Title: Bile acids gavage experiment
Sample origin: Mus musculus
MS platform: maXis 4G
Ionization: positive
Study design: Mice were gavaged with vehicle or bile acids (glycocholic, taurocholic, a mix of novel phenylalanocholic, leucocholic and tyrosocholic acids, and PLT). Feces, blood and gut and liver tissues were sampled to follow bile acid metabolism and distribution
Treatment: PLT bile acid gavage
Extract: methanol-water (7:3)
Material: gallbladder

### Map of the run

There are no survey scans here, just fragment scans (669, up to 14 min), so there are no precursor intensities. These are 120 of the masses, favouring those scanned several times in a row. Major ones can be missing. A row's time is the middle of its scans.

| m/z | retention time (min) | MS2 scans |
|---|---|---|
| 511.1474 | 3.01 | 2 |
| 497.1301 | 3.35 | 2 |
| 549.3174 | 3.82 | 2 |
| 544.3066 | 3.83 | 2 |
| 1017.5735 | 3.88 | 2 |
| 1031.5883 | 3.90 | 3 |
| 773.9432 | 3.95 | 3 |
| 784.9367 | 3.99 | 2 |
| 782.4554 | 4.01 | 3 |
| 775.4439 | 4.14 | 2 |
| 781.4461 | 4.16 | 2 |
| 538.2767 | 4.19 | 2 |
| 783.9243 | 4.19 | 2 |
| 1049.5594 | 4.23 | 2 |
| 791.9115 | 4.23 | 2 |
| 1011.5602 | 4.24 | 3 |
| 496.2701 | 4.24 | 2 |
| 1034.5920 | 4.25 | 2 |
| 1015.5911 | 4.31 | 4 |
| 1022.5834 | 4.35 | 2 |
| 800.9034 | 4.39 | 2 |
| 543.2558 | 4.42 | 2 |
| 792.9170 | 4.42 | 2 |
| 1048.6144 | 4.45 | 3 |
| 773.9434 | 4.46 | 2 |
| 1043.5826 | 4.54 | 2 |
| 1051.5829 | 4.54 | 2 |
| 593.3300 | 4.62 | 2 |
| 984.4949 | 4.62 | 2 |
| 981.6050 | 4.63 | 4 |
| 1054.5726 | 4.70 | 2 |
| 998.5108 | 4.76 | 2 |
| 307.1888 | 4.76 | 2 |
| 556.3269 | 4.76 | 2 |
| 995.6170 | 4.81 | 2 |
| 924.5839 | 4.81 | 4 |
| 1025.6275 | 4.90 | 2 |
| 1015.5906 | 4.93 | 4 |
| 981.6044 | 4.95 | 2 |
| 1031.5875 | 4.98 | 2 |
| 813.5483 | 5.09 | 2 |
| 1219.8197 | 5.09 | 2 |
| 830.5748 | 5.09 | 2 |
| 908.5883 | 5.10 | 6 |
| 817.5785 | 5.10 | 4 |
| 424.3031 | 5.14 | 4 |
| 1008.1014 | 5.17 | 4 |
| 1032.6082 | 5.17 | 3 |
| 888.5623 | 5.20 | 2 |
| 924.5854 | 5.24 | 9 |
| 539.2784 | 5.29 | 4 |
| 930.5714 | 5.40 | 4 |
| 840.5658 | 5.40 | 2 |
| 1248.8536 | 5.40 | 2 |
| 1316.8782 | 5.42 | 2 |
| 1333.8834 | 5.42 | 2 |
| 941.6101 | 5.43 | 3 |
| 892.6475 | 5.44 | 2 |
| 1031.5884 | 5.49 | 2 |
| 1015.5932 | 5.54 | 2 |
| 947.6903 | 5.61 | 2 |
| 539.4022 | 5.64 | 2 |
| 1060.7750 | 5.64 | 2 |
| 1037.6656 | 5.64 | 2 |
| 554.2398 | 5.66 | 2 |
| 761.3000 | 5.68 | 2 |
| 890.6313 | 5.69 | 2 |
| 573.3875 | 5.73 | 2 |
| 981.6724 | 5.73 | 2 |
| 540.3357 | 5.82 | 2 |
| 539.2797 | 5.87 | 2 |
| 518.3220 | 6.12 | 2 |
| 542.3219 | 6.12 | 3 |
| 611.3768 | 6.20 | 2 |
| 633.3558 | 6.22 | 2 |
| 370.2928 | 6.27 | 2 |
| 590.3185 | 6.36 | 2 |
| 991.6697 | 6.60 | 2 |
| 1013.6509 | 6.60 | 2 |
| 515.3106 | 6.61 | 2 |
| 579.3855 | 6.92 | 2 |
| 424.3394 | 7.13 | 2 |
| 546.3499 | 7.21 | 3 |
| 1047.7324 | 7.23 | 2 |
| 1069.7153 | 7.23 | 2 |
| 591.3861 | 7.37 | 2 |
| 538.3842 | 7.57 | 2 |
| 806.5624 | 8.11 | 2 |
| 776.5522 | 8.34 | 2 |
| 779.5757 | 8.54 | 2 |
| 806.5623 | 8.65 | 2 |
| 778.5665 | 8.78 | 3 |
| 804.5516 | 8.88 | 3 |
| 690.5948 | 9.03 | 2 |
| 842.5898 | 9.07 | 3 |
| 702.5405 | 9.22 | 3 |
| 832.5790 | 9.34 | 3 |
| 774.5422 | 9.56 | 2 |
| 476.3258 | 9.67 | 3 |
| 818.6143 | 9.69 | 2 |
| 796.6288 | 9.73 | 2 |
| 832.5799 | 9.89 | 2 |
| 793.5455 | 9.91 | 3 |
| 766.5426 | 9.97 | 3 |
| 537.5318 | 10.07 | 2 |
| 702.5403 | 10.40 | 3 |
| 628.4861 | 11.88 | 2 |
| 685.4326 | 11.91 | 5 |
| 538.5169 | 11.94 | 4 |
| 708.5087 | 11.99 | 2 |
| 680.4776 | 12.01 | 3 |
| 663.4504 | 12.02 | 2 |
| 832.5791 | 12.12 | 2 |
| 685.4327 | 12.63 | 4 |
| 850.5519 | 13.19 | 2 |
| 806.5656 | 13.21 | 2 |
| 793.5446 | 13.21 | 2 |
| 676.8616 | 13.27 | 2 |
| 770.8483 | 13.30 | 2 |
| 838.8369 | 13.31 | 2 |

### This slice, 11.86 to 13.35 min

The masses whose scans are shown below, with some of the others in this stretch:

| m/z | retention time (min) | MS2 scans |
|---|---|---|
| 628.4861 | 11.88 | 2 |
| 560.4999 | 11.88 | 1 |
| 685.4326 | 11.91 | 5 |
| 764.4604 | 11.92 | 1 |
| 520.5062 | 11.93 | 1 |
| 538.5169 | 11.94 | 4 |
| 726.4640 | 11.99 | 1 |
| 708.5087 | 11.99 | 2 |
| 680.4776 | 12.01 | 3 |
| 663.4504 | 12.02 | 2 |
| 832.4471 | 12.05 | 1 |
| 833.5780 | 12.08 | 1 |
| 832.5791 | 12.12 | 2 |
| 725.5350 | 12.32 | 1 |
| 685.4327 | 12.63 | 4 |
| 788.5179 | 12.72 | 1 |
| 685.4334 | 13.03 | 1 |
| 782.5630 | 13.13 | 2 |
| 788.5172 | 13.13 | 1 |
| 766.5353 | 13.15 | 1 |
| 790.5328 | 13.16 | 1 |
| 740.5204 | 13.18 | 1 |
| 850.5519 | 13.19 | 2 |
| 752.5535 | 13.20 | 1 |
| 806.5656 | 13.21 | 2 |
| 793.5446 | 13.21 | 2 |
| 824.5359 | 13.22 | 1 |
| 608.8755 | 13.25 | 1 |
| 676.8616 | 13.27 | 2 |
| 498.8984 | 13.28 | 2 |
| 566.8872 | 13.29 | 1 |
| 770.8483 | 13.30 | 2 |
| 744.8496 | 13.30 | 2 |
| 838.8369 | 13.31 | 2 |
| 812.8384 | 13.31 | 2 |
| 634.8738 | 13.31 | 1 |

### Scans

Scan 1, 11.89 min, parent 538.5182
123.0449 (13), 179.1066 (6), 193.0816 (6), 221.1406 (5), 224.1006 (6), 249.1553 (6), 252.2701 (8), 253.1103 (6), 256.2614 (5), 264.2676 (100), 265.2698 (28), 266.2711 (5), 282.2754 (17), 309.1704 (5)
Ion formula C34H68NO3+; adduct and structure open. This scan alone may not settle the call.

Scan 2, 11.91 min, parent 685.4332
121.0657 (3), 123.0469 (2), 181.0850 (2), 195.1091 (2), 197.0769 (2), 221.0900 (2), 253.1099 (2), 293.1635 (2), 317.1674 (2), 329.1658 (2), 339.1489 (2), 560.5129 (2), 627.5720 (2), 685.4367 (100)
Ion formula C42H63NaO4P+; adduct and structure open. This ion alone may not settle the call.

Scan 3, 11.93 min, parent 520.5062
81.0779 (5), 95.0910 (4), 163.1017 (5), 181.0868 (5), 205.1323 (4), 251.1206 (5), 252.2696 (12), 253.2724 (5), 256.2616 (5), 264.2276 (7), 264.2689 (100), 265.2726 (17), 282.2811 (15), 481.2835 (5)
The fragments point to ceramide: Cer 18:1;O2/16:0, C34H67NO3, [M+H-H2O]+.
Peak formulas, by exact mass:
  m/z 252.2696 C17H34N+
  m/z 264.2689 C18H34N+

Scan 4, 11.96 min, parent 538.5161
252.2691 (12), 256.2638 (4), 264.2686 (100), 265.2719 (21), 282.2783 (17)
[M+H]+ of Cer 18:1;O2/16:0, C34H67NO3 (rule-based lipid annotation). Double-bond positions are not determined.
Peak formulas, by exact mass:
  m/z 252.2691 C17H34N+
  m/z 256.2638 C16H34NO+
  m/z 264.2686 C18H34N+

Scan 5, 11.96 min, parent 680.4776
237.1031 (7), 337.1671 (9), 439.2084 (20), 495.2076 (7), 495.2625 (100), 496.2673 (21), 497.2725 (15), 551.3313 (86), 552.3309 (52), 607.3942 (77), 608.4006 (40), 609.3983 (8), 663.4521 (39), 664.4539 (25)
Best ion formula, uncertain: C42H67NO4P+. Class: Organic phosphoric acids and derivatives.
Peak formulas, by exact mass:
  m/z 551.3313 C34H48O4P+
  m/z 607.3942 C38H56O4P+
  m/z 608.4006 C38H57O4P+•
  m/z 663.4521 C42H64O4P+

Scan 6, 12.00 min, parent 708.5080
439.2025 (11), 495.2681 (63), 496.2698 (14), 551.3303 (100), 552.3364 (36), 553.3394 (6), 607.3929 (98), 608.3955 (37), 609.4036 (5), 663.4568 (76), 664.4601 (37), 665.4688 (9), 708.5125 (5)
Precursor loses C2H7N to 663.4568. Candidate ion formulas, none certain: C44H71NO4P+ 0.15. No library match.

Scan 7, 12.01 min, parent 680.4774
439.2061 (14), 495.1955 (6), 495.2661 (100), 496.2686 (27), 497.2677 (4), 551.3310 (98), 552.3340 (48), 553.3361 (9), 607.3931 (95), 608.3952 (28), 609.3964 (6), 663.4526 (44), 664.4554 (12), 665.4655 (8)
Likely Tris(2,4-di-tert-butylphenyl)phosphate, CC(C)(C)c1ccc(OP(=O)(Oc2ccc(C(C)(C)C)cc2C(C)(C)C)Oc2ccc(C(C)(C)C)cc2C(C)(C)C)c(C(C)(C)C)c1 (C42H63O4P, [M+NH4]+). Class: Organic phosphoric acids and derivatives.
Candidates for C42H63O4P [M+NH4]+, with the chance of each:
  Tris(2,4-di-tert-butylphenyl)phosphate, CC(C)(C)c1ccc(OP(=O)(Oc2ccc(C(C)(C)C)cc2C(C)(C)C)Oc2ccc(C(C)(C)C)cc2C(C)(C)C)c(C(C)(C)C)c1 (80%)
  other (20%)
Peak formulas, by exact mass:
  m/z 495.2661 C30H40O4P+
  m/z 551.3310 C34H48O4P+
  m/z 607.3931 C38H56O4P+
  m/z 663.4526 C42H64O4P+

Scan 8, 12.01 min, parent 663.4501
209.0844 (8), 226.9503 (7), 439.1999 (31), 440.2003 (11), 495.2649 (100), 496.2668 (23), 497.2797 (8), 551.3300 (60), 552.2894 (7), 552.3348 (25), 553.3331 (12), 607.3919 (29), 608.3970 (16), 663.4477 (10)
Elutes with scan 7, and together they fit one molecule, C42H63O4P, as [M+NH4]+ there and [M+H]+ here. Level 2: Tris(2,4-di-tert-butylphenyl)phosphate | C42H63O4P | [M+H]+ | CC(C)(C)c1ccc(OP(=O)(Oc2ccc(C(C)(C)C)cc2C(C)(C)C)Oc2ccc(C(C)(C)C)cc2C(C)(C)C)c(C(C)(C)C)c1. Compound class: Organic acids and derivatives > Organic phosphoric acids and derivatives.
Peak formulas, by exact mass:
  m/z 495.2649 C30H40O4P+
  m/z 551.3300 C34H48O4P+
  m/z 607.3919 C38H56O4P+
  m/z 663.4477 precursor

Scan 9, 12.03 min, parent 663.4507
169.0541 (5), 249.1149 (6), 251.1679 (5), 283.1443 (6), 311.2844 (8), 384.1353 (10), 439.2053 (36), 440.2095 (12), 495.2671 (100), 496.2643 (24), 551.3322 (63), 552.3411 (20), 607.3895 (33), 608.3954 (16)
Appears at about the same time as scan 7, and the two masses fit one molecule, C42H63O4P, as [M+NH4]+ there and [M+H]+ here. Likely Tris(2,4-di-tert-butylphenyl)phosphate, CC(C)(C)c1ccc(OP(=O)(Oc2ccc(C(C)(C)C)cc2C(C)(C)C)Oc2ccc(C(C)(C)C)cc2C(C)(C)C)c(C(C)(C)C)c1 (C42H63O4P, [M+H]+).

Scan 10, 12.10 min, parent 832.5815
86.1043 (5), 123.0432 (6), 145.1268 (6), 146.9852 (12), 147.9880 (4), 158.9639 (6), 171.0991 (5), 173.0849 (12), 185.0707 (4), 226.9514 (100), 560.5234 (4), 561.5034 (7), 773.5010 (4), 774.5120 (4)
Best ion formula, uncertain: C46H84NNaO8P+. This ion alone may not settle the call. Some main peaks are unassigned, so the spectrum may be mixed.

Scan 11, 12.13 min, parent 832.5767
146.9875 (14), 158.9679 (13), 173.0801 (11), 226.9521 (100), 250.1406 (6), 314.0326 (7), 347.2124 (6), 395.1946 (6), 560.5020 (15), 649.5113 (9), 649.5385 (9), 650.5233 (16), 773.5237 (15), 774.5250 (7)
Best ion formula, uncertain: C46H84NNaO8P+. This ion alone may not settle the call. Some main peaks are unassigned, so the spectrum may be mixed.

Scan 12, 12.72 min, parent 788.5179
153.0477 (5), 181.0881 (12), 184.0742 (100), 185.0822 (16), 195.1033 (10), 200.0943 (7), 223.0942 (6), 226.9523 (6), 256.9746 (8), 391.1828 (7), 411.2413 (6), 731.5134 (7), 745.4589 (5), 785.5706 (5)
Precursor ion composition C45H75NO8P+; no structure assigned.
Peak formulas, by exact mass:
  m/z 181.0881 C13H11N+•
  m/z 184.0742 C5H15NO4P+

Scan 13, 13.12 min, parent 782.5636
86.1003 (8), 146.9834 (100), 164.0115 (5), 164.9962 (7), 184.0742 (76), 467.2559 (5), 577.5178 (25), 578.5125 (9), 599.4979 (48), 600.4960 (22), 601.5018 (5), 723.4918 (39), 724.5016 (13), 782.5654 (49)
Ion formula C42H82NNaO8P+; adduct and structure open. Class: Glycerophospholipids.
Peak formulas, by exact mass:
  m/z 467.2559 C23H41NaO6P+
  m/z 578.5125 C34H69NNaO4+
  m/z 600.4960 C36H67NNaO4+

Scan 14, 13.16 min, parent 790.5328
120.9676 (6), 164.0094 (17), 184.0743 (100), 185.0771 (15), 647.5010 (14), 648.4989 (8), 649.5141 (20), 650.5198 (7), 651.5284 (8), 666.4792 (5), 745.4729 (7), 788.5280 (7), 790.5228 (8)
Ion formula C45H77NO8P+; adduct and structure open. Class: Glycerophospholipids.
Peak formulas, by exact mass:
  m/z 184.0743 C5H15NO4P+
  m/z 647.5010 C36H72O7P+

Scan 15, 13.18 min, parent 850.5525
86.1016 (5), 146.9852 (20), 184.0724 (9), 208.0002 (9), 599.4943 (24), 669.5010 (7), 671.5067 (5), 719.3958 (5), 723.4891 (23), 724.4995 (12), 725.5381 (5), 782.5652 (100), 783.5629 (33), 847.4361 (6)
Best ion formula, uncertain: C45H82NNaO10P+. This ion alone may not settle the call.

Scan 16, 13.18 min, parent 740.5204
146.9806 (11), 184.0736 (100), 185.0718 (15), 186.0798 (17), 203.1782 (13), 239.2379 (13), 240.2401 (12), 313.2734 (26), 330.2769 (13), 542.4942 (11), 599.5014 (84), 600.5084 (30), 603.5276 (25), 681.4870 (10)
Ion formula C41H75NO8P+; adduct and structure open. Class: Glycerophospholipids.
Peak formulas, by exact mass:
  m/z 184.0736 C5H15NO4P+
  m/z 239.2379 C16H31O+
  m/z 313.2734 C19H37O3+
  m/z 542.4942 C36H64NO2+
  m/z 681.4870 C39H70O7P+

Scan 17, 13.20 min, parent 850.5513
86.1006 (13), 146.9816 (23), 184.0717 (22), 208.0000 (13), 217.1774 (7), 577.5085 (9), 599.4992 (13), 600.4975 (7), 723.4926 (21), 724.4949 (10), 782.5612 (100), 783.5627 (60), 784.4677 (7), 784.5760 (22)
Best ion formula, uncertain: C45H82NNaO10P+. This ion alone may not settle the call.

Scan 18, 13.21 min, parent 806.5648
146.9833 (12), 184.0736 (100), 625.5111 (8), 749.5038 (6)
Likely formula C46H80NO8P ([M+H]+, ion C46H81NO8P+). Class: Glycerophospholipids.
Peak formulas, by exact mass:
  m/z 184.0736 C5H15NO4P+

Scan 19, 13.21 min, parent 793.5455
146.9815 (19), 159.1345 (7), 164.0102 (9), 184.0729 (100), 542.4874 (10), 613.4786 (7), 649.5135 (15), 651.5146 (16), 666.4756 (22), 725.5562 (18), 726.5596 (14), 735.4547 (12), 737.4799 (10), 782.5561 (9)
Likely formula C44H74NO8P ([M+NH4]+, ion C44H78N2O8P+). Class: Glycerophospholipids.
Peak formulas, by exact mass:
  m/z 164.0102 C4H7NO4P+
  m/z 184.0729 C5H15NO4P+

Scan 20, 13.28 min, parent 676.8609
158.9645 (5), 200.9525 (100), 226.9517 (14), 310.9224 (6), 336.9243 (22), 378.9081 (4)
Likely inorganic or metal-containing ion.

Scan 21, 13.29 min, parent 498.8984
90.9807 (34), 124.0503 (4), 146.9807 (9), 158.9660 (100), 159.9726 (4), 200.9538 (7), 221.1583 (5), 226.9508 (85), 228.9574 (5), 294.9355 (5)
Likely salt cluster ion.

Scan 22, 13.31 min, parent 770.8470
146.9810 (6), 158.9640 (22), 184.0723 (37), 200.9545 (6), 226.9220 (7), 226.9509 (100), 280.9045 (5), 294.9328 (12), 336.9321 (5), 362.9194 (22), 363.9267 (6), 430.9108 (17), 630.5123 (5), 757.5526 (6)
Likely salt cluster ion. This scan alone may not settle the call.

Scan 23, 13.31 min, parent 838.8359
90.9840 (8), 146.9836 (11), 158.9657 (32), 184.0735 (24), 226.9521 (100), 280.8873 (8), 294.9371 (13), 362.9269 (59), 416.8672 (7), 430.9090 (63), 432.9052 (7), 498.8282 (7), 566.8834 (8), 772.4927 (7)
Likely salt cluster ion.

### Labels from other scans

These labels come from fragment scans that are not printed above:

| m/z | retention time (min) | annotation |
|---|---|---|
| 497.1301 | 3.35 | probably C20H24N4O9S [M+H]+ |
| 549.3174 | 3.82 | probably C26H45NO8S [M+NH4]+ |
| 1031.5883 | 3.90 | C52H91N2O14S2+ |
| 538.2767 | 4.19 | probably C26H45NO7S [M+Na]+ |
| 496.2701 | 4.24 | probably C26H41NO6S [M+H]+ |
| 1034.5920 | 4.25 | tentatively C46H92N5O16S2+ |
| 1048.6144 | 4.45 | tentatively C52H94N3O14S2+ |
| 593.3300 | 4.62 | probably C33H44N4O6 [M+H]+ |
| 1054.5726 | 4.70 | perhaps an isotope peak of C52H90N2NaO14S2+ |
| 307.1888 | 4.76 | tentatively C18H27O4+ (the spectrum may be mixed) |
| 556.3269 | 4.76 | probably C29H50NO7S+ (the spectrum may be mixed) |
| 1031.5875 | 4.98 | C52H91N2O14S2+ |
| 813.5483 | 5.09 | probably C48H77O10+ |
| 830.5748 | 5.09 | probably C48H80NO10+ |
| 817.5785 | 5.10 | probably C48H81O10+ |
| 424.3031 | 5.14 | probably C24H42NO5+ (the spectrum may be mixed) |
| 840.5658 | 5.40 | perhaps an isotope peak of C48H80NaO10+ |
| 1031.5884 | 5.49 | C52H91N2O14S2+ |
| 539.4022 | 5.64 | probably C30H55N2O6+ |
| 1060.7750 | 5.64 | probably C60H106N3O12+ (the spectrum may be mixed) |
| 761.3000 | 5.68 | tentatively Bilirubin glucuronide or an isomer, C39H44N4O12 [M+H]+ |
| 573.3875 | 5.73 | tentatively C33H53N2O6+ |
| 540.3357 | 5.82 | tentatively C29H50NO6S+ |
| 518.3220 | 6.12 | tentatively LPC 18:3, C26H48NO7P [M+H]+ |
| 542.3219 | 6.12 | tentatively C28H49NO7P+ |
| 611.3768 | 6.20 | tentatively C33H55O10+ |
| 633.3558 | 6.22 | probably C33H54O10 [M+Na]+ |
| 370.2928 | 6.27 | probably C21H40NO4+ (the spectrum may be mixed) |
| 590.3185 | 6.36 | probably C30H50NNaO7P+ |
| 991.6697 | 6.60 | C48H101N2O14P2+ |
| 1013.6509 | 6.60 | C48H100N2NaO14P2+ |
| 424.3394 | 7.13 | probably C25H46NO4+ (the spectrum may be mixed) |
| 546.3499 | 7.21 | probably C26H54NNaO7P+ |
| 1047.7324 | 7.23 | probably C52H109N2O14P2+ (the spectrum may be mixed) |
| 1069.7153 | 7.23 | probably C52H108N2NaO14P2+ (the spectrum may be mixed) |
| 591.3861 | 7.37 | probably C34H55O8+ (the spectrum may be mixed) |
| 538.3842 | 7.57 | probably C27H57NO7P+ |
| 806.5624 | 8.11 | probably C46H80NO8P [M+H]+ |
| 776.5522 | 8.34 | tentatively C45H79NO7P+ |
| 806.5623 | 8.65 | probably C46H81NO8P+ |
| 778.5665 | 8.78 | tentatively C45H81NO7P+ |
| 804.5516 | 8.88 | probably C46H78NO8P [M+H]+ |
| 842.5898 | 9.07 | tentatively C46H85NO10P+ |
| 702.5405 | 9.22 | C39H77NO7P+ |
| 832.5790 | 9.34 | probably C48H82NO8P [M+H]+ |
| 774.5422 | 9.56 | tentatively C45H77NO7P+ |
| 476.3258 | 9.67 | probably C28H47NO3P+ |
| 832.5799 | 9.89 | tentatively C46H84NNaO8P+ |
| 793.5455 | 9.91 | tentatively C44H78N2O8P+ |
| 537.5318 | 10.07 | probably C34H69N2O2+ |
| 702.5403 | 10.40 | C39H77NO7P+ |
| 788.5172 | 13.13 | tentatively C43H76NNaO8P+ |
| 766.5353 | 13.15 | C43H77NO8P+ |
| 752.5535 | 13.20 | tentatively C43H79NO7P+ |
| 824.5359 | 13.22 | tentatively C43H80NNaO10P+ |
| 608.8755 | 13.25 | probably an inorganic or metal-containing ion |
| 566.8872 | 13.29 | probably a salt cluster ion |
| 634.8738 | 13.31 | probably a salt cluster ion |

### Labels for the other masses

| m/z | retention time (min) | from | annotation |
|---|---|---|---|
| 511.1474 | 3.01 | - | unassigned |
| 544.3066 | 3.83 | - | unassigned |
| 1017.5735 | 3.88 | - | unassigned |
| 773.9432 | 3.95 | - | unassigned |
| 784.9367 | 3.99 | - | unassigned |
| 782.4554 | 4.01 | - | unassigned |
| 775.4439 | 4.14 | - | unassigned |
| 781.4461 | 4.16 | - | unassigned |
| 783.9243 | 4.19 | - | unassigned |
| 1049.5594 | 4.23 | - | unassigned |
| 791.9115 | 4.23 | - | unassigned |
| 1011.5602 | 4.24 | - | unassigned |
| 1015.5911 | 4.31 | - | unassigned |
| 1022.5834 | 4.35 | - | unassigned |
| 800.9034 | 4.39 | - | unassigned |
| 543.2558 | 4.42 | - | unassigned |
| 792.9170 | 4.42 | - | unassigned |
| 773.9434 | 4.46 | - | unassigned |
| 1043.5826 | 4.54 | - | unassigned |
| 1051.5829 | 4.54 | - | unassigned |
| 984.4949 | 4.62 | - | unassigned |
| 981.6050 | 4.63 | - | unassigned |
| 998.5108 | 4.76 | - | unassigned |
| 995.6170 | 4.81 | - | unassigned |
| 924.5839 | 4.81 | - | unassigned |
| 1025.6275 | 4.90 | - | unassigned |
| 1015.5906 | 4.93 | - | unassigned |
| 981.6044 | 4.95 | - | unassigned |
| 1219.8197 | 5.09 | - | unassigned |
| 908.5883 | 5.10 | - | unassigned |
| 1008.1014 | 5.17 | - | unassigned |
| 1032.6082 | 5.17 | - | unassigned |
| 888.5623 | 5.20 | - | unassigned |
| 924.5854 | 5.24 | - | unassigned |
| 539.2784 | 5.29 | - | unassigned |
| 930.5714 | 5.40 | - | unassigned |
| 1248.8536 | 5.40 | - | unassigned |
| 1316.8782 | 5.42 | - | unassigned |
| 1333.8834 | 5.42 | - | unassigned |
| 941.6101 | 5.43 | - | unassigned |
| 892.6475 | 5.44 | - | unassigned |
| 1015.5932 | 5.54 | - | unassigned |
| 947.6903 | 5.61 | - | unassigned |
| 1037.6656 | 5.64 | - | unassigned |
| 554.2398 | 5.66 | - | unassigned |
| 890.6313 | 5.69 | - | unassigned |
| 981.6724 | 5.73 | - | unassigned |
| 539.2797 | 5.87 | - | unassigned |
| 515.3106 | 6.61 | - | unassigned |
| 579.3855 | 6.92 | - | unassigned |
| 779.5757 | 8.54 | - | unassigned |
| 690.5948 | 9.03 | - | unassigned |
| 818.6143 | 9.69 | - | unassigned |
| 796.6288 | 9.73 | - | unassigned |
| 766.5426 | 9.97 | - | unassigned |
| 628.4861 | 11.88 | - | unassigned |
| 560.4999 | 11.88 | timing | probably [M+Na]+ of the molecule that gives 538.5169 (Cer 18:1;O2/16:0) |
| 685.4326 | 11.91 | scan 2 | probably C42H63NaO4P+ |
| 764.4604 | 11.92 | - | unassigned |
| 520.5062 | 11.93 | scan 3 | Cer 18:1;O2/16:0, C34H67NO3 [M+H-H2O]+ |
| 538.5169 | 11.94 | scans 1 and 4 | Cer 18:1;O2/16:0, C34H67NO3 [M+H]+ |
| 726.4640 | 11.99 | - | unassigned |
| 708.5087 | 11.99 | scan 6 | unassigned |
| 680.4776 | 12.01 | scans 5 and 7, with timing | probably [M+NH4]+ of the molecule that gives 663.4504 (putatively Tris(2,4-di-tert-butylphenyl)phosphate), usually a lab contaminant |
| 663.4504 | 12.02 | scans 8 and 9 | putatively Tris(2,4-di-tert-butylphenyl)phosphate, C42H63O4P [M+H]+, usually a lab contaminant |
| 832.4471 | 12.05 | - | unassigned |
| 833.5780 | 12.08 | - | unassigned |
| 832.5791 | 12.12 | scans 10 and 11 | tentatively C46H84NNaO8P+ (the spectrum may be mixed) |
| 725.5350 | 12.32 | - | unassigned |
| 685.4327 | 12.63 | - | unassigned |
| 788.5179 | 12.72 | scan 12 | C45H75NO8P+ |
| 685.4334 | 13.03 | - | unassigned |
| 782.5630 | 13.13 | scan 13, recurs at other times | C42H82NNaO8P+ (perhaps background, or a peak's tail) |
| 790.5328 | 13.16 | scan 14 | C45H77NO8P+ |
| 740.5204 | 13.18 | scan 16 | C41H75NO8P+ |
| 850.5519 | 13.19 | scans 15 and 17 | tentatively C45H82NNaO10P+ |
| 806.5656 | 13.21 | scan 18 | probably C46H80NO8P [M+H]+ |
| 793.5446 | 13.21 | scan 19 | probably C44H74NO8P [M+NH4]+ |
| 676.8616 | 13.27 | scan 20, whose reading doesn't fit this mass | unassigned |
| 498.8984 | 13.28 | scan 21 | probably a salt cluster ion |
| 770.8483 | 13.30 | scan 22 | probably a salt cluster ion |
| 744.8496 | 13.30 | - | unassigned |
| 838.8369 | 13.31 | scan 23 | probably a salt cluster ion |
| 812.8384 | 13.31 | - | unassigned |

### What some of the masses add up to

- At 11.94 min, 2 masses probably come from one molecule, Cer 18:1;O2/16:0 (C34H67NO3): 538.5169 [M+H]+ and 560.4999 [M+Na]+.
- At 12.02 min, 2 masses probably come from one molecule, putatively Tris(2,4-di-tert-butylphenyl)phosphate (C42H63O4P), usually a lab contaminant: 663.4504 [M+H]+ and 680.4776 [M+NH4]+.